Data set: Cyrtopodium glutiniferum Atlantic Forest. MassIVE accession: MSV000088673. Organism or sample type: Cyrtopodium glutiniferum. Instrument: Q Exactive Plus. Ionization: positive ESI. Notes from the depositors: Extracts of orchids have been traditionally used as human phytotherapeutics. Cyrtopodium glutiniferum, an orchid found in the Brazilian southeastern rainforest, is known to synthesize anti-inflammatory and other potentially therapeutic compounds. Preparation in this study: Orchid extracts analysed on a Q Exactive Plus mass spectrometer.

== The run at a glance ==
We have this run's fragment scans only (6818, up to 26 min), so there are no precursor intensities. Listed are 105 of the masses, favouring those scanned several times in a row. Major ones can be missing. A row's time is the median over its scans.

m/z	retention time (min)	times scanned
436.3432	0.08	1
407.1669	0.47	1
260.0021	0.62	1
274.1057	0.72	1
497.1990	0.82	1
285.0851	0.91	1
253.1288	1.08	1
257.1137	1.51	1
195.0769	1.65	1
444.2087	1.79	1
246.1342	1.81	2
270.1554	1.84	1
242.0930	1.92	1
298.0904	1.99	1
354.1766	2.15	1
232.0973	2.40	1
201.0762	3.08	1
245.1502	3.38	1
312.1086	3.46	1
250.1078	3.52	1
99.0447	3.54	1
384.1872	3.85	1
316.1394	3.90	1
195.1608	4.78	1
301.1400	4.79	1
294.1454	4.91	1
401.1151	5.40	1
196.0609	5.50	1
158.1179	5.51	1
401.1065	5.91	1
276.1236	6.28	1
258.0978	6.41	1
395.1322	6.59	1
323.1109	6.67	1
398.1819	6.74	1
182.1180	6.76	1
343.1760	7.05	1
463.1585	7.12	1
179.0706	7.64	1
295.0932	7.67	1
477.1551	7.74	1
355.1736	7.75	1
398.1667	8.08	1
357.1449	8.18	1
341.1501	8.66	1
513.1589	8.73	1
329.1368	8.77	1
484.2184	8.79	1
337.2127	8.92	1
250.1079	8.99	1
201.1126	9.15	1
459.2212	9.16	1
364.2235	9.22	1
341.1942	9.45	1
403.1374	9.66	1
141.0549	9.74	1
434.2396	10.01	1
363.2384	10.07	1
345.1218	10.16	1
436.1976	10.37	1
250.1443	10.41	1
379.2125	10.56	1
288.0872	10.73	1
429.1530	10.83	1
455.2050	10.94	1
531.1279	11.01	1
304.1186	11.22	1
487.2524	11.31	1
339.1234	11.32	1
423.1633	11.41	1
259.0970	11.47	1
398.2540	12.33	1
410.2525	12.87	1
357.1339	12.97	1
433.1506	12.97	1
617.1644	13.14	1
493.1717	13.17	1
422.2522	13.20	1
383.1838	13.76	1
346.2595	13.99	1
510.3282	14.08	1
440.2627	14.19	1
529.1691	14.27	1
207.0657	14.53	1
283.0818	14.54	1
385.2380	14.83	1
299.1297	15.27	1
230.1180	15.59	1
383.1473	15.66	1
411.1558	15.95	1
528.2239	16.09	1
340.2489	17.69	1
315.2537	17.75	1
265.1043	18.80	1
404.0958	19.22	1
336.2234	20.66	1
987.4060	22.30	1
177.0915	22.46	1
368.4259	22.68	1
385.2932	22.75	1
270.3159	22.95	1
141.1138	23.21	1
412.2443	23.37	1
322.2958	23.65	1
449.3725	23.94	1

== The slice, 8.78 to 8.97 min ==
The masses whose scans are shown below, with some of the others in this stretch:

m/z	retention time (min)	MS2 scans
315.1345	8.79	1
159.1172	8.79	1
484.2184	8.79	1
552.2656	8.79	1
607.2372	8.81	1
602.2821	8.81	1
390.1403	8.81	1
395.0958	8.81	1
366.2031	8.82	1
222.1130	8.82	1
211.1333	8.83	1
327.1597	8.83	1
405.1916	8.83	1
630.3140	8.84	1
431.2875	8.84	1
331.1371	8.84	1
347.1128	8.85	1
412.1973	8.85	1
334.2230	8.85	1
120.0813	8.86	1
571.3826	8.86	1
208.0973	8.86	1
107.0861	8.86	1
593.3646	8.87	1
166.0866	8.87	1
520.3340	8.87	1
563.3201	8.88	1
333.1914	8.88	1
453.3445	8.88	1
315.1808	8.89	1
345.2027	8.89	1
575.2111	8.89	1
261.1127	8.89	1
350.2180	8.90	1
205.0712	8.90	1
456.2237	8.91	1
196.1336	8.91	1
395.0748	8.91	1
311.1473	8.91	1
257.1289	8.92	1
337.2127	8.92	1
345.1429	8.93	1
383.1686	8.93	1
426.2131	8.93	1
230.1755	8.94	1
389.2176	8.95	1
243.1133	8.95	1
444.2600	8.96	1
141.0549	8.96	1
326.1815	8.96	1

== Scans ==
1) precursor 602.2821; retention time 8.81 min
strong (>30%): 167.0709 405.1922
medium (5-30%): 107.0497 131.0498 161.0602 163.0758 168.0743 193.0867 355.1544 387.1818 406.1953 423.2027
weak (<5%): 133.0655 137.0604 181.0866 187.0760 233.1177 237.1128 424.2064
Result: [M+NH4]+ of C28H40O13; a weak lead is COc1cc(CC(CO)C(COC2OC(CO)C(O)C(O)C2O)Cc2cc(OC)c(O)c(OC)c2)cc(OC)c1O or something close to it.
Possible structures for C28H40O13 [M+NH4]+ (probability): 23% COc1cc(CC(CO)C(COC2OC(CO)C(O)C(O)C2O)Cc2cc(OC)c(O)c(OC)c2)cc(OC)c1O; 4% COCC(Cc1cc(OC)c(O)c(OC)c1)C(COC1OC(CO)C(O)C(O)C1O)Cc1cc(O)c(O)c(OC)c1; 3% COc1cc(CC(CO)C(CO)Cc2cc(OC)c(OC3OC(CO)C(O)C(O)C3O)c(OC)c2)cc(OC)c1O; 70% not listed
Peak formulas, by exact mass: 107.0497 = C7H7O+; 131.0498 = C9H7O+; 161.0602 = C10H9O2+; 163.0758 = C10H11O2+; 167.0709 = C9H11O3+; 181.0866 = C10H13O3+; 193.0867 = C11H13O3+; 405.1922 = C22H29O7+; 423.2027 = C22H31O8+

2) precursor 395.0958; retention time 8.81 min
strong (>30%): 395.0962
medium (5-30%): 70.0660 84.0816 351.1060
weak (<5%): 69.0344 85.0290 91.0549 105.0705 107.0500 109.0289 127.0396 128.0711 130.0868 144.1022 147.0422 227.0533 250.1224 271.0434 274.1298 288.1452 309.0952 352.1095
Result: Precursor loses CO2 to 351.1060, C3H2O3 to 309.0952. By mass alone: 144.1022 C7H14NO2+, 130.0868 C6H12NO2+, 128.0711 C6H10NO2+, 127.0396 C6H7O3+, 109.0289 C6H5O2+, 107.0500 C7H7O+, 105.0705 C8H9+, 91.0549 C7H7+, 85.0290 C4H5O2+, 84.0816 C5H10N+. Commonly read as 84.0816 (lysine or pipecolate immonium), though other structures fit.

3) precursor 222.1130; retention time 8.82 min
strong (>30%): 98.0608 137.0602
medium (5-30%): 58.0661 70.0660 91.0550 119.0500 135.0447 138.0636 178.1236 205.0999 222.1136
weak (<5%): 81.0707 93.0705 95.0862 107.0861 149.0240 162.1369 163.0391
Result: Likely formula C12H15NO3 ([M+H]+, ion C12H16NO3+).
Peak formulas, by exact mass: 58.0661 = C3H8N+; 70.0660 = C4H8N+; 81.0707 = C6H9+; 91.0550 = C7H7+; 95.0862 = C7H11+; 98.0608 = C5H8NO+; 119.0500 = C8H7O+; 135.0447 = C8H7O2+; 137.0602 = C8H9O2+; 163.0391 = C9H7O3+; 178.1236 = C11H16NO+; 222.1136 = C12H16NO3+ (precursor)

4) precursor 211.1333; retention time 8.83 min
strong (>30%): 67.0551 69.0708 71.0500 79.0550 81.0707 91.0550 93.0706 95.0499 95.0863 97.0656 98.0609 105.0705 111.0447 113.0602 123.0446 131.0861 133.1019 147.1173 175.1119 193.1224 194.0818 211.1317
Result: Precursor loses H2O to 193.1224, 2 H2O to 175.1119, CH2O2 + H2O to 147.1173. By mass alone: 147.1173 C11H15+, 133.1019 C10H13+, 123.0446 C7H7O2+, 113.0602 C6H9O2+, 111.0447 C6H7O2+, 105.0705 C8H9+, 97.0656 C6H9O+, 95.0863 C7H11+, 95.0499 C6H7O+, 93.0706 C7H9+, 91.0550 C7H7+, 81.0707 C6H9+, 79.0550 C6H7+. Commonly read as 91.0550 (benzyl or tropylium), though other structures fit.

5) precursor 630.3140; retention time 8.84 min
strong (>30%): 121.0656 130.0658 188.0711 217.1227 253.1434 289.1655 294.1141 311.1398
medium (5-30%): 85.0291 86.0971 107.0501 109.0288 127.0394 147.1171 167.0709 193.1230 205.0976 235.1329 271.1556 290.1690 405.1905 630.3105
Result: By mass alone: 130.0658 C9H8N+, 127.0394 C6H7O3+, 121.0656 C8H9O+, 109.0288 C6H5O2+, 107.0501 C7H7O+, 86.0971 C5H12N+, 85.0291 C4H5O2+. Commonly read as 130.0658 (indole methylene), 86.0971 (leucine or isoleucine immonium), though other structures fit.

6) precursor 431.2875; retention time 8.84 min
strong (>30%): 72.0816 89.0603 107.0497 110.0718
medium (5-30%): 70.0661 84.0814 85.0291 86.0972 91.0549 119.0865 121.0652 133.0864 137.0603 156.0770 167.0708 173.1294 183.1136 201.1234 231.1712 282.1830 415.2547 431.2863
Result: By mass alone: 173.1294 C8H17N2O2+, 133.0864 C6H13O3+, 121.0652 C8H9O+, 119.0865 C9H11+, 110.0718 C5H8N3+, 107.0497 C7H7O+, 91.0549 C7H7+, 89.0603 C4H9O2+, 86.0972 C5H12N+, 85.0291 C4H5O2+, 84.0814 C5H10N+, 72.0816 C4H10N+. Commonly read as 133.0864 (polyethylene glycol unit), 110.0718 (histidine immonium), 89.0603 (polyethylene glycol unit), though other structures fit. Tentative formulas, best first: C20H39N4O6+, score 0.31.

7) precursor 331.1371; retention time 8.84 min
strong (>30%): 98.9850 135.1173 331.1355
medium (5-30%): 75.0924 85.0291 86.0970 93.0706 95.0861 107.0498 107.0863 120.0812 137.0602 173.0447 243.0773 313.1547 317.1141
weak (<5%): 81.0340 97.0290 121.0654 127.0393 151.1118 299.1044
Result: By mass alone: 135.1173 C10H15+, 127.0393 C6H7O3+, 121.0654 C8H9O+, 120.0812 C8H10N+, 107.0863 C8H11+, 107.0498 C7H7O+, 97.0290 C5H5O2+, 95.0861 C7H11+, 93.0706 C7H9+, 86.0970 C5H12N+, 85.0291 C4H5O2+, 81.0340 C5H5O+, 75.0924 C3H11N2+. Commonly read as 120.0812 (phenylalanine immonium), though other structures fit.

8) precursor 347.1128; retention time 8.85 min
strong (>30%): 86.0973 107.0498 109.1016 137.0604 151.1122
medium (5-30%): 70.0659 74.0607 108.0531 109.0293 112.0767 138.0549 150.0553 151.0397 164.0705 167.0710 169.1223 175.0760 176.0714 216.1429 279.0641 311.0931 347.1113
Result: By mass alone: 151.1122 C10H15O+, 150.0553 C8H8NO2+, 137.0604 C8H9O2+, 112.0767 C6H10NO+, 109.1016 C8H13+, 109.0293 C6H5O2+, 107.0498 C7H7O+, 86.0973 C5H12N+, 74.0607 C3H8NO+, 70.0659 C4H8N+. Commonly read as 86.0973 (leucine or isoleucine immonium), 70.0659 (proline immonium), though other structures fit.

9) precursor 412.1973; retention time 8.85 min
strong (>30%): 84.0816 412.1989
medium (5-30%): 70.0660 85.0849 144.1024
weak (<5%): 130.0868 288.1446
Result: Likely formula C20H29NO8 ([M+H]+, ion C20H30NO8+).
Peak formulas, by exact mass: 70.0660 = C4H8N+; 84.0816 = C5H10N+; 144.1024 = C7H14NO2+; 412.1989 = C20H30NO8+ (precursor)

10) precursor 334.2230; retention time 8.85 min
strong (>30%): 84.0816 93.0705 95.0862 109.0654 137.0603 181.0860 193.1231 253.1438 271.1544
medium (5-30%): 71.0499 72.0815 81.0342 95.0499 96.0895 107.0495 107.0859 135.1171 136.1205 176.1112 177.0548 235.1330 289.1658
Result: Ion formula probably C16H32NO6+.
Peak formulas, by exact mass: 71.0499 = C4H7O+; 81.0342 = C5H5O+; 93.0705 = C7H9+; 95.0499 = C6H7O+; 95.0862 = C7H11+; 107.0495 = C7H7O+; 107.0859 = C8H11+; 109.0654 = C7H9O+; 135.1171 = C10H15+; 137.0603 = C8H9O2+; 177.0548 = C10H9O3+; 181.0860 = C10H13O3+; 289.1658 = C14H25O6+

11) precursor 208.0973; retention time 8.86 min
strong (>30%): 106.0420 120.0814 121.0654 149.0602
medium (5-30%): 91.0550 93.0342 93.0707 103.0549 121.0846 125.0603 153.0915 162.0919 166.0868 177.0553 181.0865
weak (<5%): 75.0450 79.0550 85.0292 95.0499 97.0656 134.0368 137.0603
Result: [M+H]+ of C11H13NO3; best candidate, uncertain: N-acetylphenylalanine, CC(=O)NC(Cc1ccccc1)C(=O)O.
Possible structures for C11H13NO3 [M+H]+ (probability): 60% N-acetylphenylalanine, CC(=O)NC(Cc1ccccc1)C(=O)O; 40% not listed
Peak formulas, by exact mass: 75.0450 = C3H7O2+; 91.0550 = C7H7+; 93.0342 = C6H5O+; 93.0707 = C7H9+; 95.0499 = C6H7O+; 97.0656 = C6H9O+; 103.0549 = C8H7+; 106.0420 = C7H6O+•; 120.0814 = C8H10N+; 121.0654 = C8H9O+; 125.0603 = C7H9O2+; 149.0602 = C9H9O2+; 153.0915 = C9H13O2+; 162.0919 = C10H12NO+; 166.0868 = C9H12NO2+; 177.0553 = C10H9O3+; 181.0865 = C10H13O3+

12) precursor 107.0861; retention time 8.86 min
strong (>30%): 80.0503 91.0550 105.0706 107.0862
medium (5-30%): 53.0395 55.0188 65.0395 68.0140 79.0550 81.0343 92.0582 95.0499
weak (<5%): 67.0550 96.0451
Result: Ion formula probably C8H11+.

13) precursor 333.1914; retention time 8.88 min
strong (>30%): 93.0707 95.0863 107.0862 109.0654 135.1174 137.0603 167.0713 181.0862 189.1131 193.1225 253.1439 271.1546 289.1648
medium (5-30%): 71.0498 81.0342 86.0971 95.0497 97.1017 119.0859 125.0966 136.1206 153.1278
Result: Precursor loses C6H12O6 to 153.1278. By mass alone: 153.1278 C10H17O+, 135.1174 C10H15+, 125.0966 C8H13O+, 119.0859 C9H11+, 109.0654 C7H9O+, 107.0862 C8H11+, 97.1017 C7H13+, 95.0863 C7H11+, 95.0497 C6H7O+, 93.0707 C7H9+, 86.0971 C5H12N+, 81.0342 C5H5O+, 71.0498 C4H7O+. Commonly read as 86.0971 (leucine or isoleucine immonium), though other structures fit.

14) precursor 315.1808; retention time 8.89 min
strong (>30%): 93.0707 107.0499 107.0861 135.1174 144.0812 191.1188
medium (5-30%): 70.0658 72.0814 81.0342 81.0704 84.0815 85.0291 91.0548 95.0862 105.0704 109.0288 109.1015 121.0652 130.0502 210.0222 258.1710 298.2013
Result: Precursor loses C6H12O6 to 135.1174. By mass alone: 144.0812 C10H10N+, 135.1174 C10H15+, 121.0652 C8H9O+, 109.1015 C8H13+, 109.0288 C6H5O2+, 107.0861 C8H11+, 107.0499 C7H7O+, 105.0704 C8H9+, 95.0862 C7H11+, 93.0707 C7H9+, 91.0548 C7H7+, 85.0291 C4H5O2+, 84.0815 C5H10N+, 81.0704 C6H9+, 81.0342 C5H5O+, 72.0814 C4H10N+, 70.0658 C4H8N+. Commonly read as 91.0548 (benzyl or tropylium), 84.0815 (lysine or pipecolate immonium), though other structures fit.

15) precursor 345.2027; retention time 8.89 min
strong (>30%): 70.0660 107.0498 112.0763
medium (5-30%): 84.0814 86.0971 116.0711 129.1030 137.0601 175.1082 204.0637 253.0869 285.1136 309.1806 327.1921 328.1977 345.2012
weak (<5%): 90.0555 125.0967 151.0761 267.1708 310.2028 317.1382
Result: Likely formula C16H28N2O6 ([M+H]+, ion C16H29N2O6+).
Possible structures for C16H28N2O6 [M+H]+ (probability): 7% CC(=O)NCCCC(NC(=O)CCCCCCCC(=O)O)C(=O)O (in silico); 3% CC(=O)NC(CCCNC(=O)CCCCCCCC(=O)O)C(=O)O (in silico); 90% not listed
Peak formulas, by exact mass: 70.0660 = C4H8N+; 84.0814 = C5H10N+; 86.0971 = C5H12N+; 90.0555 = C3H8NO2+; 107.0498 = C7H7O+; 112.0763 = C6H10NO+; 116.0711 = C5H10NO2+; 129.1030 = C6H13N2O+; 137.0601 = C8H9O2+; 175.1082 = C7H15N2O3+; 345.2012 = C16H29N2O6+ (precursor)

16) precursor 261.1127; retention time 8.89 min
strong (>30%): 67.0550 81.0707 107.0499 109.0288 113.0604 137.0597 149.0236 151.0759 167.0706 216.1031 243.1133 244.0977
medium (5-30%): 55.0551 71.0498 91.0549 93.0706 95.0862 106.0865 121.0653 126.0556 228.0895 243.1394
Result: By mass alone: 126.0556 C6H8NO2+, 121.0653 C8H9O+, 113.0604 C6H9O2+, 109.0288 C6H5O2+, 107.0499 C7H7O+, 106.0865 C4H12NO2+, 95.0862 C7H11+, 93.0706 C7H9+, 91.0549 C7H7+, 81.0707 C6H9+, 71.0498 C4H7O+, 67.0550 C5H7+. Commonly read as 91.0549 (benzyl or tropylium), though other structures fit.

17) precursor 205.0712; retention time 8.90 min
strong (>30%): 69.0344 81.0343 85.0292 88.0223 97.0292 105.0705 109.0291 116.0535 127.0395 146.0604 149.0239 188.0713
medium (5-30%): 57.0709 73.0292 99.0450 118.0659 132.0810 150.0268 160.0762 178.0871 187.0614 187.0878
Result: Composition C8H13O6+; not identified further.

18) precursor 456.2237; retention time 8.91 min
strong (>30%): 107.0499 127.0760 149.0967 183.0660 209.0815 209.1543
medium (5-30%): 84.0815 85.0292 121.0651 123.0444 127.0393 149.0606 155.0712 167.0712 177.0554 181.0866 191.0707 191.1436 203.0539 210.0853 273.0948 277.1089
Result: Tentative formulas, best first: C22H34NO9+, score 0.83. If C22H34NO9+: peaks explained: 277.1089 C15H17O5+, 209.1543 C13H21O2+, 209.0815 C11H13O4+, 191.1436 C13H19O+, 191.0707 C11H11O3+, 183.0660 C9H11O4+, 181.0866 C10H13O3+, 177.0554 C10H9O3+, 167.0712 C9H11O3+, 155.0712 C8H11O3+, 149.0967 C10H13O+, 149.0606 C9H9O2+, 127.0760 C7H11O2+, 127.0393 C6H7O3+, 123.0444 C7H7O2+, 121.0651 C8H9O+, 107.0499 C7H7O+, 85.0292 C4H5O2+.

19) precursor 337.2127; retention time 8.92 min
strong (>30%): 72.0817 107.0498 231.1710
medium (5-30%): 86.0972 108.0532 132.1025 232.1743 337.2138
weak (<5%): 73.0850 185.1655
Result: Likely formula C18H28N2O4 ([M+H]+, ion C18H29N2O4+).
Peak formulas, by exact mass: 72.0817 = C4H10N+; 86.0972 = C5H12N+; 107.0498 = C7H7O+; 132.1025 = C6H14NO2+; 231.1710 = C11H23N2O3+; 337.2138 = C18H29N2O4+ (precursor)

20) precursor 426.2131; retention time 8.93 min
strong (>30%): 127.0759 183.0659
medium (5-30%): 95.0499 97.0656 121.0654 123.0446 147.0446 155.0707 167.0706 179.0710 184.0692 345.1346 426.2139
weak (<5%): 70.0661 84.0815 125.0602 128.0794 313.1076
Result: Likely formula C21H28O8 ([M+NH4]+, ion C21H32NO8+).
Possible structures for C21H28O8 [M+NH4]+ (probability): 17% CCOC(c1ccc(O)c(OC)c1)C(CO)Oc1c(OC)cc(CO)cc1OC (in silico); 83% not listed
Peak formulas, by exact mass: 95.0499 = C6H7O+; 97.0656 = C6H9O+; 121.0654 = C8H9O+; 123.0446 = C7H7O2+; 125.0602 = C7H9O2+; 127.0759 = C7H11O2+; 147.0446 = C9H7O2+; 155.0707 = C8H11O3+; 167.0706 = C9H11O3+; 179.0710 = C10H11O3+; 183.0659 = C9H11O4+; 345.1346 = C19H21O6+; 426.2139 = C21H32NO8+ (precursor)

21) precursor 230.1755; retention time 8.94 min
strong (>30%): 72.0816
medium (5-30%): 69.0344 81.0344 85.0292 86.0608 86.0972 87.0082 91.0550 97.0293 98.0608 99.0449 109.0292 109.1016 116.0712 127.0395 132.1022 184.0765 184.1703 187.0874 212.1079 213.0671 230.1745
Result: Likely formula C12H23NO3 ([M+H]+, ion C12H24NO3+).
Peak formulas, by exact mass: 69.0344 = C4H5O+; 72.0816 = C4H10N+; 81.0344 = C5H5O+; 85.0292 = C4H5O2+; 86.0608 = C4H8NO+; 86.0972 = C5H12N+; 87.0082 = C3H3O3+; 91.0550 = C7H7+; 97.0293 = C5H5O2+; 98.0608 = C5H8NO+; 99.0449 = C5H7O2+; 109.0292 = C6H5O2+; 109.1016 = C8H13+; 116.0712 = C5H10NO2+; 132.1022 = C6H14NO2+; 184.1703 = C11H22NO+; 230.1745 = C12H24NO3+ (precursor)

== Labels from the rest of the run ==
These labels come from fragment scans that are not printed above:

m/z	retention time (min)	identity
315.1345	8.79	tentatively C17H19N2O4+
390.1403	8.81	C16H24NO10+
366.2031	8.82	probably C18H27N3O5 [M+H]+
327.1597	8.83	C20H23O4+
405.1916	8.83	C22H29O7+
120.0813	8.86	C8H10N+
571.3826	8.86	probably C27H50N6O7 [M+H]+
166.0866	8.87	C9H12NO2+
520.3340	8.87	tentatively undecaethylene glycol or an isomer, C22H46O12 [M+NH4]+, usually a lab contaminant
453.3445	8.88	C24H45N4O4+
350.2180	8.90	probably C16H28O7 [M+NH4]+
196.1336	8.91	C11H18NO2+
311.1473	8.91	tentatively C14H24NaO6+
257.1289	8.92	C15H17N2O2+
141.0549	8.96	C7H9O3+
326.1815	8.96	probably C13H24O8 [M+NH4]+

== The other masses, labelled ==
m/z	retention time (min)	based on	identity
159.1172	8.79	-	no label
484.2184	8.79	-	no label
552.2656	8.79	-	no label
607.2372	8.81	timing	probably [M+Na]+ of the molecule that gives 602.2821 (C28H40O13)
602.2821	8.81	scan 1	tentatively COc1cc(CC(CO)C(COC2OC(CO)C(O)C(O)C2O)Cc2cc(OC)c(O)c(OC)c2)cc(OC)c1O or an isomer, C28H40O13 [M+NH4]+
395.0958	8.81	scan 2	no label
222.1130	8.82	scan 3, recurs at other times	probably C12H15NO3 [M+H]+ (perhaps background, or a peak's tail)
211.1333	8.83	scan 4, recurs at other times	no label (perhaps background, or a peak's tail)
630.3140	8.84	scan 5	no label
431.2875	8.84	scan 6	no label
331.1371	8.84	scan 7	no label
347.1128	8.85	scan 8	no label
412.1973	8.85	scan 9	probably C20H29NO8 [M+H]+
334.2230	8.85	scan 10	tentatively C16H32NO6+
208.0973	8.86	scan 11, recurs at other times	tentatively N-acetylphenylalanine, C11H13NO3 [M+H]+ (perhaps background, or a peak's tail)
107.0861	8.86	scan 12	tentatively C8H11+
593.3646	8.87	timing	probably [M+Na]+ of the molecule that gives 571.3826 (C27H50N6O7)
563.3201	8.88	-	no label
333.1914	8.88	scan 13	no label
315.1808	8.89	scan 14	no label
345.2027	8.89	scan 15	probably C16H28N2O6 [M+H]+
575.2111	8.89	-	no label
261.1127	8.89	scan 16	no label
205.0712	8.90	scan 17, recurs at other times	probably C8H13O6+ (perhaps background, or a peak's tail)
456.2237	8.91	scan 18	no label
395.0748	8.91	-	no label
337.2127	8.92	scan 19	probably C18H28N2O4 [M+H]+
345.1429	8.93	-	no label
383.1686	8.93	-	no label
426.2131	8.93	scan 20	probably C21H28O8 [M+NH4]+
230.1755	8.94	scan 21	probably C12H23NO3 [M+H]+
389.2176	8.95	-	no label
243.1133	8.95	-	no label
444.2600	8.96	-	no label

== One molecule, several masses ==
- At 8.81 min, 2 masses probably come from one molecule, tentatively COc1cc(CC(CO)C(COC2OC(CO)C(O)C(O)C2O)Cc2cc(OC)c(O)c(OC)c2)cc(OC)c1O or an isomer (C28H40O13): 602.2821 [M+NH4]+ and 607.2372 [M+Na]+.
- At 8.86 min, 2 masses probably come from one molecule, C27H50N6O7: 571.3826 [M+H]+ and 593.3646 [M+Na]+.